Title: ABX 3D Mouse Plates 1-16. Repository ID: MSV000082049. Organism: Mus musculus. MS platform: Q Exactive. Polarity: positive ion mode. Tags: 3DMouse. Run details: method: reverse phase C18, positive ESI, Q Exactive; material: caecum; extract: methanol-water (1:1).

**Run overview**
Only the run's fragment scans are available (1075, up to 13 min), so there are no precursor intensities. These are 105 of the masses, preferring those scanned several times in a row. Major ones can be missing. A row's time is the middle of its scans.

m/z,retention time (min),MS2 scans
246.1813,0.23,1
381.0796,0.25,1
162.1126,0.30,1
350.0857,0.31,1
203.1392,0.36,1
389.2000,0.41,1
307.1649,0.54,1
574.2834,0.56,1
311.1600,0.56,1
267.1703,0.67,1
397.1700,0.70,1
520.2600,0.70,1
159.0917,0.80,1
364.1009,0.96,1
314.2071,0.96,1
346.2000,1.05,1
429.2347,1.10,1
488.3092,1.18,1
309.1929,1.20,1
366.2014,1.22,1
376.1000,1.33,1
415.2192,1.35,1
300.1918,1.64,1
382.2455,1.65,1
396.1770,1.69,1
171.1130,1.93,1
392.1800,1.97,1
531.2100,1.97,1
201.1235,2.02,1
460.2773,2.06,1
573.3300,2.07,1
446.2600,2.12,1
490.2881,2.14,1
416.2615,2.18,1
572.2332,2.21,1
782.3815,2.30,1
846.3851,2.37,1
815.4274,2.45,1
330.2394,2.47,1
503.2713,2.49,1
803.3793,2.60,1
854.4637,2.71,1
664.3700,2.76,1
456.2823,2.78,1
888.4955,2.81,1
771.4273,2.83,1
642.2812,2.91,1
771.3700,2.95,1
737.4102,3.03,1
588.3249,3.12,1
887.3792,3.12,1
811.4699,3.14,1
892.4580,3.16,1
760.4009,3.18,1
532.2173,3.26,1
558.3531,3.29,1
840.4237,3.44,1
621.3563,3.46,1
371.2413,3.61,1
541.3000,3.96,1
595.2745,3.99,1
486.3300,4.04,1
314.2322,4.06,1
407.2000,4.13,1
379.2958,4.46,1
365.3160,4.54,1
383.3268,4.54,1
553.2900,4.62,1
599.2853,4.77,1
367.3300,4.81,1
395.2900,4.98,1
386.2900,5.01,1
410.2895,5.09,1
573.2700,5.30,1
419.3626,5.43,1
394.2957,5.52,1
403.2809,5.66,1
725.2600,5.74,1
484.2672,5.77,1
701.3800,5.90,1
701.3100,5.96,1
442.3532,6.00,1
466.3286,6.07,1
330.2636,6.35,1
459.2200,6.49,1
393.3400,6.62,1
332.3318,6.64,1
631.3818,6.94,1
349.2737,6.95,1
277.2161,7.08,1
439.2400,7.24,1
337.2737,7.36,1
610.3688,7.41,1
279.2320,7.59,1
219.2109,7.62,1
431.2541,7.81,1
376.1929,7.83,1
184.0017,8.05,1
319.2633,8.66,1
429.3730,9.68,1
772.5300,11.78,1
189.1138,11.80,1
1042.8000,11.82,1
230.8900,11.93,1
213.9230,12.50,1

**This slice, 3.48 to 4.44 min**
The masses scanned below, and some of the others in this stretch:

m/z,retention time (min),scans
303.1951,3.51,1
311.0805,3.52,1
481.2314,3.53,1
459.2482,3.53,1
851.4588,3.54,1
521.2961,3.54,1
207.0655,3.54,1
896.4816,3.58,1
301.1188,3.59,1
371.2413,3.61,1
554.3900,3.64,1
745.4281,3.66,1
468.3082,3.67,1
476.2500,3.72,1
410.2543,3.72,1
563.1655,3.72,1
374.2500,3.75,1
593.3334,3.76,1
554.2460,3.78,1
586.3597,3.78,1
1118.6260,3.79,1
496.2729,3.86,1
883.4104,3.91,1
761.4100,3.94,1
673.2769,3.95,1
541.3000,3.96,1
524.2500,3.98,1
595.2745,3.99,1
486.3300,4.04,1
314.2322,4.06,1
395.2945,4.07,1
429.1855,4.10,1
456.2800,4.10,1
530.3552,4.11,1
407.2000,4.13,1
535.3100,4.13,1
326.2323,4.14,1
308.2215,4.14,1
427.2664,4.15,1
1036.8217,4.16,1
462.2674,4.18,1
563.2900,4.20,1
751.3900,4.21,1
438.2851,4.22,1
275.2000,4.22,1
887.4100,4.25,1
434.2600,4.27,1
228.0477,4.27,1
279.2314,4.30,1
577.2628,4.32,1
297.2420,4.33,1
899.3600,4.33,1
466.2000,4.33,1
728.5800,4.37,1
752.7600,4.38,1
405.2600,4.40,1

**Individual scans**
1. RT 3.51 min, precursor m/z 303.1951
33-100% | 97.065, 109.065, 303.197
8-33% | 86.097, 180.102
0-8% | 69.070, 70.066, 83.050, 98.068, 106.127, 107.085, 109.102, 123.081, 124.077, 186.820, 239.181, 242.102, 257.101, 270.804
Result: Ion C19H27O3+, likely [M+H]+ of C19H26O3; structure open. Class: Steroids and steroid derivatives.
Fragment ions: m/z 97.065 C6H9O+; m/z 109.065 C7H9O+ (C12H18O2 lost); m/z 123.081 C8H11O+ (C11H16O2 lost); m/z 303.197 C19H27O3+ (precursor)
Candidates for C19H26O3 [M+H]+, with the chance of each: 48% 16alpha-hydroxyandrost-4-ene-3,17-dione, CC12CCC3C(CCC4=CC(=O)CCC43C)C1CC(O)C2=O; 8% CC12CCC3C(CCC4=CC(=O)CCC43C)C1CC(=O)OC2; 5% 15beta-hydroxyandrostenedione, CC12CCC(=O)C=C1CCC1C2CCC2(C)C(=O)CC(O)C12; 4% Testololactone, CC12CCC3C(CC=C4CC(=O)CCC43C)C1CCC(=O)O2 (in silico); 4% 12beta-hydroxyandrost-4-ene-3,17-dione, CC12CCC(=O)C=C1CCC1C2CC(O)C2(C)C(=O)CCC12; 31% something else

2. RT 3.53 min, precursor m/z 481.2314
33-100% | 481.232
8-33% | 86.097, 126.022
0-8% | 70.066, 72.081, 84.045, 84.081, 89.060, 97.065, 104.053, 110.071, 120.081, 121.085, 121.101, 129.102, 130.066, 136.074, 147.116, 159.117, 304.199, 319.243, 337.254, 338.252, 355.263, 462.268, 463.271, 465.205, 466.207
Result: Ion C25H34N2NaO6+, likely [M+Na]+ of C25H34N2O6; structure open. Class: Phenols. This ion alone may not settle the call.
Fragment ions: m/z 70.066 C4H8N+; m/z 72.081 C4H10N+; m/z 84.045 C4H6NO+; m/z 84.081 C5H10N+; m/z 86.097 C5H12N+; m/z 97.065 C6H9O+; m/z 120.081 C8H10N+; m/z 121.101 C9H13+; m/z 130.066 C9H8N+; m/z 136.074 C6H11NNaO+; m/z 147.116 C11H15+; m/z 159.117 C12H15+; m/z 319.243 C24H31+ (CH3N2NaO6 lost); m/z 337.254 C24H33O+ (CHN2NaO5 lost); m/z 481.232 C25H34N2NaO6+ (precursor)

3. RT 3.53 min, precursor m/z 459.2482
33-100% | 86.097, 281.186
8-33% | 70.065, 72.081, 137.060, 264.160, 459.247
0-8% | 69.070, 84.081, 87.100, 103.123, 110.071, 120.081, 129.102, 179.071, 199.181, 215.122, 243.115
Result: Elutes with scan 2, and together they fit one molecule, C25H34N2O6, as [M+Na]+ there and [M+H]+ here. That would make the ion C25H35N2O6+.
Fragment ions: m/z 69.070 C5H9+; m/z 70.065 C4H8N+; m/z 72.081 C4H10N+; m/z 84.081 C5H10N+; m/z 86.097 C5H12N+; m/z 103.123 C5H15N2+; m/z 120.081 C8H10N+; m/z 137.060 C8H9O2+; m/z 179.071 C10H11O3+; m/z 264.160 C15H22NO3+ (C10H13NO3 lost); m/z 281.186 C15H25N2O3+ (C10H10O3 lost); m/z 459.247 C25H35N2O6+ (precursor)
Candidates for C25H34N2O6 [M+H]+, with the chance of each: 16% COc1cc(CCC(=O)NCCCCCNC(=O)CCc2ccc(O)c(OC)c2)ccc1O (in silico); 4% COc1ccc(CCC(=O)NCCCCCNC(=O)CCc2ccc(OC)c(O)c2)cc1O (in silico); 80% something else

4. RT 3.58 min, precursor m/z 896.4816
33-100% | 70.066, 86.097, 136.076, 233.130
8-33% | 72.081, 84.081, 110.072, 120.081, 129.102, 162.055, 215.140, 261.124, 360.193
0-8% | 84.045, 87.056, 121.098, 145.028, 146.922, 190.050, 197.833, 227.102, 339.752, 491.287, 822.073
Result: By mass alone: 136.076 C8H10NO+, 120.081 C8H10N+, 110.072 C5H8N3+, 86.097 C5H12N+, 84.081 C5H10N+, 84.045 C4H6NO+, 72.081 C4H10N+, 70.066 C4H8N+. No formula scored well. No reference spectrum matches.

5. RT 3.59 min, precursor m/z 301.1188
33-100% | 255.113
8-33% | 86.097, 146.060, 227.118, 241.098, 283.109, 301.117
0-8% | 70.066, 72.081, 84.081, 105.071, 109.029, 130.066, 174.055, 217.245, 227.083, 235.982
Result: Ion C16H17N2O4+, likely [M+H]+ of C16H16N2O4; structure open.
Fragment ions: m/z 70.066 C4H8N+; m/z 109.029 C6H5O2+ (C10H12N2O2 lost); m/z 146.060 C9H8NO+ (C7H9NO3 lost); m/z 227.118 C14H15N2O+ (C2H2O3 lost); m/z 241.098 C14H13N2O2+ (C2H4O2 lost); m/z 255.113 C15H15N2O2+ (CH2O2 lost); m/z 283.109 C16H15N2O3+ (H2O lost); m/z 301.117 C16H17N2O4+ (precursor)
Candidates for C16H16N2O4 [M+H]+, with the chance of each: 5% C=CC1=C(C)C(=CC2=C(C)C(=CCC(=O)O)C(=O)N2)NC1=O (in silico); 5% C=CC1=C(C)C(=O)NC1=CC1=C(C)C(=CCC(=O)O)C(=O)N1 (in silico); 90% something else

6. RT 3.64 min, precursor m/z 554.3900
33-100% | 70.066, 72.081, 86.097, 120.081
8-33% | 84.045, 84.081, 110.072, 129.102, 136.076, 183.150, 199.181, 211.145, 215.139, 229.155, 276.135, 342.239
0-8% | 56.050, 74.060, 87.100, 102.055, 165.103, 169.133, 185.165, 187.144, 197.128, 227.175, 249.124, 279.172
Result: Ion C28H52N5O6+, likely [M+H]+ of C28H51N5O6; structure open.
Fragment ions: m/z 56.050 C3H6N+; m/z 70.066 C4H8N+; m/z 72.081 C4H10N+; m/z 84.045 C4H6NO+; m/z 84.081 C5H10N+; m/z 86.097 C5H12N+; m/z 102.055 C4H8NO2+; m/z 110.072 C5H8N3+; m/z 120.081 C8H10N+; m/z 136.076 C8H10NO+; m/z 183.150 C10H19N2O+; m/z 185.165 C10H21N2O+; m/z 187.144 C9H19N2O2+; m/z 197.128 C10H17N2O2+; m/z 199.181 C11H23N2O+; m/z 211.145 C11H19N2O2+; m/z 215.139 C10H19N2O3+; m/z 227.175 C12H23N2O2+; m/z 229.155 C11H21N2O3+; m/z 249.124 C13H17N2O3+; m/z 276.135 C14H18N3O3+; m/z 279.172 C15H23N2O3+; m/z 342.239 C17H32N3O4+

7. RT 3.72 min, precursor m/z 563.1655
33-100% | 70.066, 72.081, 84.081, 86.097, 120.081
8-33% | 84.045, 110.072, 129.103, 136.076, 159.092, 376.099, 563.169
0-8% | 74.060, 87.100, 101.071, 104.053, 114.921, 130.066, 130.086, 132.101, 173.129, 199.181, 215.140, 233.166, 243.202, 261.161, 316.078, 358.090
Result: By mass alone: 159.092 C10H11N2+, 136.076 C8H10NO+, 120.081 C8H10N+, 110.072 C5H8N3+, 101.071 C4H9N2O+, 86.097 C5H12N+, 84.081 C5H10N+, 84.045 C4H6NO+, 72.081 C4H10N+, 70.066 C4H8N+. No formula scored well. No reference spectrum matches.

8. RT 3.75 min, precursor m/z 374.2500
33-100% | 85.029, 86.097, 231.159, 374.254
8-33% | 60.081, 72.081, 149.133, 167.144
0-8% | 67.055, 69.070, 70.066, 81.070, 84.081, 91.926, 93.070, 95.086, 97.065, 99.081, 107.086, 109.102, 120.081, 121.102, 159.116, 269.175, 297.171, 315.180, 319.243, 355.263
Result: By mass alone: 167.144 C11H19O+, 159.116 C12H15+, 149.133 C11H17+, 120.081 C8H10N+, 86.097 C5H12N+, 85.029 C4H5O2+, 84.081 C5H10N+, 81.070 C6H9+, 72.081 C4H10N+, 70.066 C4H8N+, 69.070 C5H9+, 60.081 C3H10N+. No formula scored well. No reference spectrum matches.

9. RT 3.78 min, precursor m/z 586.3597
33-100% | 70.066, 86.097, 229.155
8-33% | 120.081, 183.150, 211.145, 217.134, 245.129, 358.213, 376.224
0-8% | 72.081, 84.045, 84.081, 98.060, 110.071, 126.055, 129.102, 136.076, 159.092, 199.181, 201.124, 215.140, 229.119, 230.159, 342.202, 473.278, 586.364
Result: Ion C31H48N5O6+, likely [M+H]+ of C31H47N5O6; structure open. Class: Polypeptides.
Fragment ions: m/z 70.066 C4H8N+; m/z 72.081 C4H10N+; m/z 86.097 C5H12N+; m/z 110.071 C5H8N3+; m/z 120.081 C8H10N+; m/z 183.150 C10H19N2O+; m/z 201.124 C9H17N2O3+; m/z 211.145 C11H19N2O2+; m/z 217.134 C13H17N2O+; m/z 229.155 C11H21N2O3+; m/z 245.129 C14H17N2O2+; m/z 358.213 C20H28N3O3+; m/z 376.224 C20H30N3O4+; m/z 586.364 C31H48N5O6+ (precursor)

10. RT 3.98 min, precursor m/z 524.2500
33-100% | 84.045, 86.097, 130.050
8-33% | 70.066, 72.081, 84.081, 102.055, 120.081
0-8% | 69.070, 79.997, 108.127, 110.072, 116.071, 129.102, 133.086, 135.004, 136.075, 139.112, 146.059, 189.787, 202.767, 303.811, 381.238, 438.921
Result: By mass alone: 130.050 C5H8NO3+, 120.081 C8H10N+, 110.072 C5H8N3+, 102.055 C4H8NO2+, 86.097 C5H12N+, 84.081 C5H10N+, 84.045 C4H6NO+, 72.081 C4H10N+, 70.066 C4H8N+. No formula scored well. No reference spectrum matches.

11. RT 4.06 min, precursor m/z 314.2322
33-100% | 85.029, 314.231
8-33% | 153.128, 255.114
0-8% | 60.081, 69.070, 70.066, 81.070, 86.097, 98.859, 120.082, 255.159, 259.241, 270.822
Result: [M+H]+ of CAR 10:1, C17H31NO4 (rule-based lipid annotation).
Fragment ions: m/z 60.081 C3H10N+; m/z 69.070 C5H9+; m/z 81.070 C6H9+; m/z 85.029 C4H5O2+; m/z 86.097 C5H12N+; m/z 120.082 C8H10N+; m/z 153.128 C10H17O+ (C7H15NO3 lost); m/z 255.159 C14H23O4+ (C3H9N lost); m/z 314.231 C17H32NO4+ (precursor)

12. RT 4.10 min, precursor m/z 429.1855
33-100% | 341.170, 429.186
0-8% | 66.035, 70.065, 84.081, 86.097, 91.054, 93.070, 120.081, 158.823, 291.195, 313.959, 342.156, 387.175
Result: Ion C18H34N2NaO4S2+, likely [M+Na]+ of C18H34N2O4S2; structure open. Class: Carboxylic acids and derivatives. This ion alone may not settle the call.
Fragment ions: m/z 70.065 C4H8N+; m/z 86.097 C5H12N+; m/z 93.070 C7H9+; m/z 341.170 C15H30N2NaOS2+ (C3H4O3 lost); m/z 342.156 C17H28NO2S2+; m/z 387.175 C16H32N2NaO3S2+ (C2H2O lost); m/z 429.186 C18H34N2NaO4S2+ (precursor)

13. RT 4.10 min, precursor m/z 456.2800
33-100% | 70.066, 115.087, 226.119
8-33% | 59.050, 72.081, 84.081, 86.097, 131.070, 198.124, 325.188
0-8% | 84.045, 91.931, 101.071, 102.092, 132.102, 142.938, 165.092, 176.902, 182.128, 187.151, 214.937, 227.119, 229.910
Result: Ion formula C20H42NO10+; adduct and structure open. This scan alone may not settle the call.
Fragment ions: m/z 59.050 C3H7O+; m/z 131.070 C6H11O3+; m/z 165.092 C10H13O2+; m/z 325.188 C14H29O8+ (C6H13NO2 lost)

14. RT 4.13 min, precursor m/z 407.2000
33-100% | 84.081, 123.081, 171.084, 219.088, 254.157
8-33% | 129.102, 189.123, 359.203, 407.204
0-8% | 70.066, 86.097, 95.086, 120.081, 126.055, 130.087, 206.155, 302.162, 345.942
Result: By mass alone: 130.087 C6H12NO2+, 123.081 C8H11O+, 95.086 C7H11+, 84.081 C5H10N+. No formula scored well. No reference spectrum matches.

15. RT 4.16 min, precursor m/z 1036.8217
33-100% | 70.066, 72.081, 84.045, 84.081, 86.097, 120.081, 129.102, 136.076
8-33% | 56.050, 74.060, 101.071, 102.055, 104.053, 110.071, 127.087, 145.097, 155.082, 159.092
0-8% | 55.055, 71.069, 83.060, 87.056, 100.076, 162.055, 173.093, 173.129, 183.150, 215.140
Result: By mass alone: 159.092 C10H11N2+, 155.082 C7H11N2O2+, 145.097 C6H13N2O2+, 136.076 C8H10NO+, 127.087 C6H11N2O+, 120.081 C8H10N+, 110.071 C5H8N3+, 102.055 C4H8NO2+, 101.071 C4H9N2O+, 86.097 C5H12N+, 84.081 C5H10N+, 84.045 C4H6NO+, 74.060 C3H8NO+, 72.081 C4H10N+, 70.066 C4H8N+, 56.050 C3H6N+, 55.055 C4H7+. No formula scored well. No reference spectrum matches.

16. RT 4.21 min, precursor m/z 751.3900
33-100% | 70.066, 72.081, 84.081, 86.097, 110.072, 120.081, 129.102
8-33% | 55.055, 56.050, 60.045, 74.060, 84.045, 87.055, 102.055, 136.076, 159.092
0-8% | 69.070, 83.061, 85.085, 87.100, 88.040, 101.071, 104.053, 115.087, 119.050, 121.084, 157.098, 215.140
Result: By mass alone: 159.092 C10H11N2+, 136.076 C8H10NO+, 120.081 C8H10N+, 110.072 C5H8N3+, 102.055 C4H8NO2+, 87.055 C3H7N2O+, 86.097 C5H12N+, 84.081 C5H10N+, 84.045 C4H6NO+, 74.060 C3H8NO+, 72.081 C4H10N+, 70.066 C4H8N+, 69.070 C5H9+, 60.045 C2H6NO+, 56.050 C3H6N+, 55.055 C4H7+. No formula scored well. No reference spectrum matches.

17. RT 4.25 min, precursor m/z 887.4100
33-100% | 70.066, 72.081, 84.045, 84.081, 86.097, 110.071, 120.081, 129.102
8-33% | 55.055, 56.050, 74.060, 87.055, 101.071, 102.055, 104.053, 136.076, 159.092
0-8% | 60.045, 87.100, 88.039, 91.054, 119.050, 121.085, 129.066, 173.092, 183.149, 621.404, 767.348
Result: By mass alone: 159.092 C10H11N2+, 136.076 C8H10NO+, 120.081 C8H10N+, 110.071 C5H8N3+, 102.055 C4H8NO2+, 101.071 C4H9N2O+, 87.055 C3H7N2O+, 86.097 C5H12N+, 84.081 C5H10N+, 84.045 C4H6NO+, 74.060 C3H8NO+, 72.081 C4H10N+, 70.066 C4H8N+, 56.050 C3H6N+, 55.055 C4H7+. No formula scored well. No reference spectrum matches.

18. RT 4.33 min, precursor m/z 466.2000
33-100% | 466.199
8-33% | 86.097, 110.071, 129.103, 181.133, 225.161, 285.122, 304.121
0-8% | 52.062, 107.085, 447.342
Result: By mass alone: 110.071 C5H8N3+, 107.085 C8H11+, 86.097 C5H12N+. No formula scored well. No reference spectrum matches.

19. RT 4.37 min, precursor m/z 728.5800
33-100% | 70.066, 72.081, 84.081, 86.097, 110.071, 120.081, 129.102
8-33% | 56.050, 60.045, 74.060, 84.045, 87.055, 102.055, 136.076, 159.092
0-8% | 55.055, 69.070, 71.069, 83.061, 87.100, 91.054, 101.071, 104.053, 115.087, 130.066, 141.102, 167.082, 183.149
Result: By mass alone: 159.092 C10H11N2+, 141.102 C7H13N2O+, 136.076 C8H10NO+, 130.066 C9H8N+, 120.081 C8H10N+, 110.071 C5H8N3+, 102.055 C4H8NO2+, 101.071 C4H9N2O+, 91.054 C7H7+, 87.055 C3H7N2O+, 86.097 C5H12N+, 84.081 C5H10N+, 84.045 C4H6NO+, 74.060 C3H8NO+, 72.081 C4H10N+, 70.066 C4H8N+, 69.070 C5H9+, 60.045 C2H6NO+, 56.050 C3H6N+, 55.055 C4H7+. Candidate ion formulas, none certain: C40H78N3O8+ 0.11. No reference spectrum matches.

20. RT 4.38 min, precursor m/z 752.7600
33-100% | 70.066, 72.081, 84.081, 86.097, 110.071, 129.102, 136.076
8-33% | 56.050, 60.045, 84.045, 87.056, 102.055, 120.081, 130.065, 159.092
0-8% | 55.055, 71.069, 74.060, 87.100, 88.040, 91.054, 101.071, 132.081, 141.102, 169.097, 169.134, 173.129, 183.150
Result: By mass alone: 169.134 C9H17N2O+, 169.097 C8H13N2O2+, 159.092 C10H11N2+, 136.076 C8H10NO+, 130.065 C9H8N+, 120.081 C8H10N+, 110.071 C5H8N3+, 102.055 C4H8NO2+, 101.071 C4H9N2O+, 91.054 C7H7+, 87.056 C3H7N2O+, 86.097 C5H12N+, 84.081 C5H10N+, 84.045 C4H6NO+, 74.060 C3H8NO+, 72.081 C4H10N+, 70.066 C4H8N+, 60.045 C2H6NO+, 56.050 C3H6N+, 55.055 C4H7+. Candidate ion formulas, none certain: C47H98N3O3+ 0.23. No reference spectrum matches.

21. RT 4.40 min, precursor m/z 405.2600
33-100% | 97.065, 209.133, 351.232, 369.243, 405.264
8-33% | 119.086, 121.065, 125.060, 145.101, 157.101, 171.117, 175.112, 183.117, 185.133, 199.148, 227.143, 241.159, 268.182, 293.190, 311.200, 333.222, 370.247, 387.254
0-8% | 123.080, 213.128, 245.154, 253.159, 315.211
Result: Best ion formula, uncertain: C22H38NaO5+. This ion alone may not settle the call.

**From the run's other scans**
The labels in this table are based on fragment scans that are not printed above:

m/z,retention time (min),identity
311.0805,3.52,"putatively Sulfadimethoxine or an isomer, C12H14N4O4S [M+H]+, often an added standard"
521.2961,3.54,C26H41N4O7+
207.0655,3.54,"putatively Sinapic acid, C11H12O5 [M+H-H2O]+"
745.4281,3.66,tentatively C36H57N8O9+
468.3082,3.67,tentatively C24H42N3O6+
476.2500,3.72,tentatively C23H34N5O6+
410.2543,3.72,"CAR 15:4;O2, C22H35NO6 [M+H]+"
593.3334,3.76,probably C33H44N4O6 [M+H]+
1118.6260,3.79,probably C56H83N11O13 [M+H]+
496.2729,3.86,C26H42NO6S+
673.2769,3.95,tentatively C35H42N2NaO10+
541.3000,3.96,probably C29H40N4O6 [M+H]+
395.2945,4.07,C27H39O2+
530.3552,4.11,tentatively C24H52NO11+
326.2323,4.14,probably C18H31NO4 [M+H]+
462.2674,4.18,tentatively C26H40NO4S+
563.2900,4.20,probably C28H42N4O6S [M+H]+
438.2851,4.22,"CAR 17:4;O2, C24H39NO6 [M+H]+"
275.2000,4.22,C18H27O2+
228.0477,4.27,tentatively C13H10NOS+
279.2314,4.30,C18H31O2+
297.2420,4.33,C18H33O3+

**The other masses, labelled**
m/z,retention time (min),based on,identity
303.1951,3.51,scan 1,probably C19H26O3 [M+H]+
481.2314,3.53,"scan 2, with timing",probably [M+Na]+ of the molecule that gives 459.2482 (C25H34N2O6)
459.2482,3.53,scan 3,probably C25H34N2O6 [M+H]+
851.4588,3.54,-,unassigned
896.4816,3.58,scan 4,unassigned
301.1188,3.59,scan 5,probably C16H16N2O4 [M+H]+
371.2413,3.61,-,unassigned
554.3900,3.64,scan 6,probably C28H51N5O6 [M+H]+
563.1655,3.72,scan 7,unassigned
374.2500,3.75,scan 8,unassigned
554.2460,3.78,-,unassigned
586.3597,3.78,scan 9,probably C31H47N5O6 [M+H]+
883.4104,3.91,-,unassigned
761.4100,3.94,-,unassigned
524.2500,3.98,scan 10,unassigned
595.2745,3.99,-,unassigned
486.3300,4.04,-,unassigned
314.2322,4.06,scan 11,"CAR 10:1, C17H31NO4 [M+H]+"
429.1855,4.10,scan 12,probably C18H34N2O4S2 [M+Na]+
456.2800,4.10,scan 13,probably C20H42NO10+
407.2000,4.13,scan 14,unassigned
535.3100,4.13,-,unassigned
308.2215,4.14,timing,probably [M+H-H2O]+ of the molecule that gives 326.2323 (C18H31NO4)
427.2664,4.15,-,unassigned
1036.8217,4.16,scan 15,unassigned
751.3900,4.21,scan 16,unassigned
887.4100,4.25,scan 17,unassigned
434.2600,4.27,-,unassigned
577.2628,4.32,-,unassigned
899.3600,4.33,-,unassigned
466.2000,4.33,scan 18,unassigned
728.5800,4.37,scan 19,unassigned
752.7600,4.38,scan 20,unassigned
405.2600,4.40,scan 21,tentatively C22H38NaO5+

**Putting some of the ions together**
- At 3.53 min, 2 masses probably come from one molecule, C25H34N2O6: 459.2482 [M+H]+ and 481.2314 [M+Na]+.
- At 4.14 min, 2 masses probably come from one molecule, C18H31NO4: 326.2323 [M+H]+ and 308.2215 [M+H-H2O]+.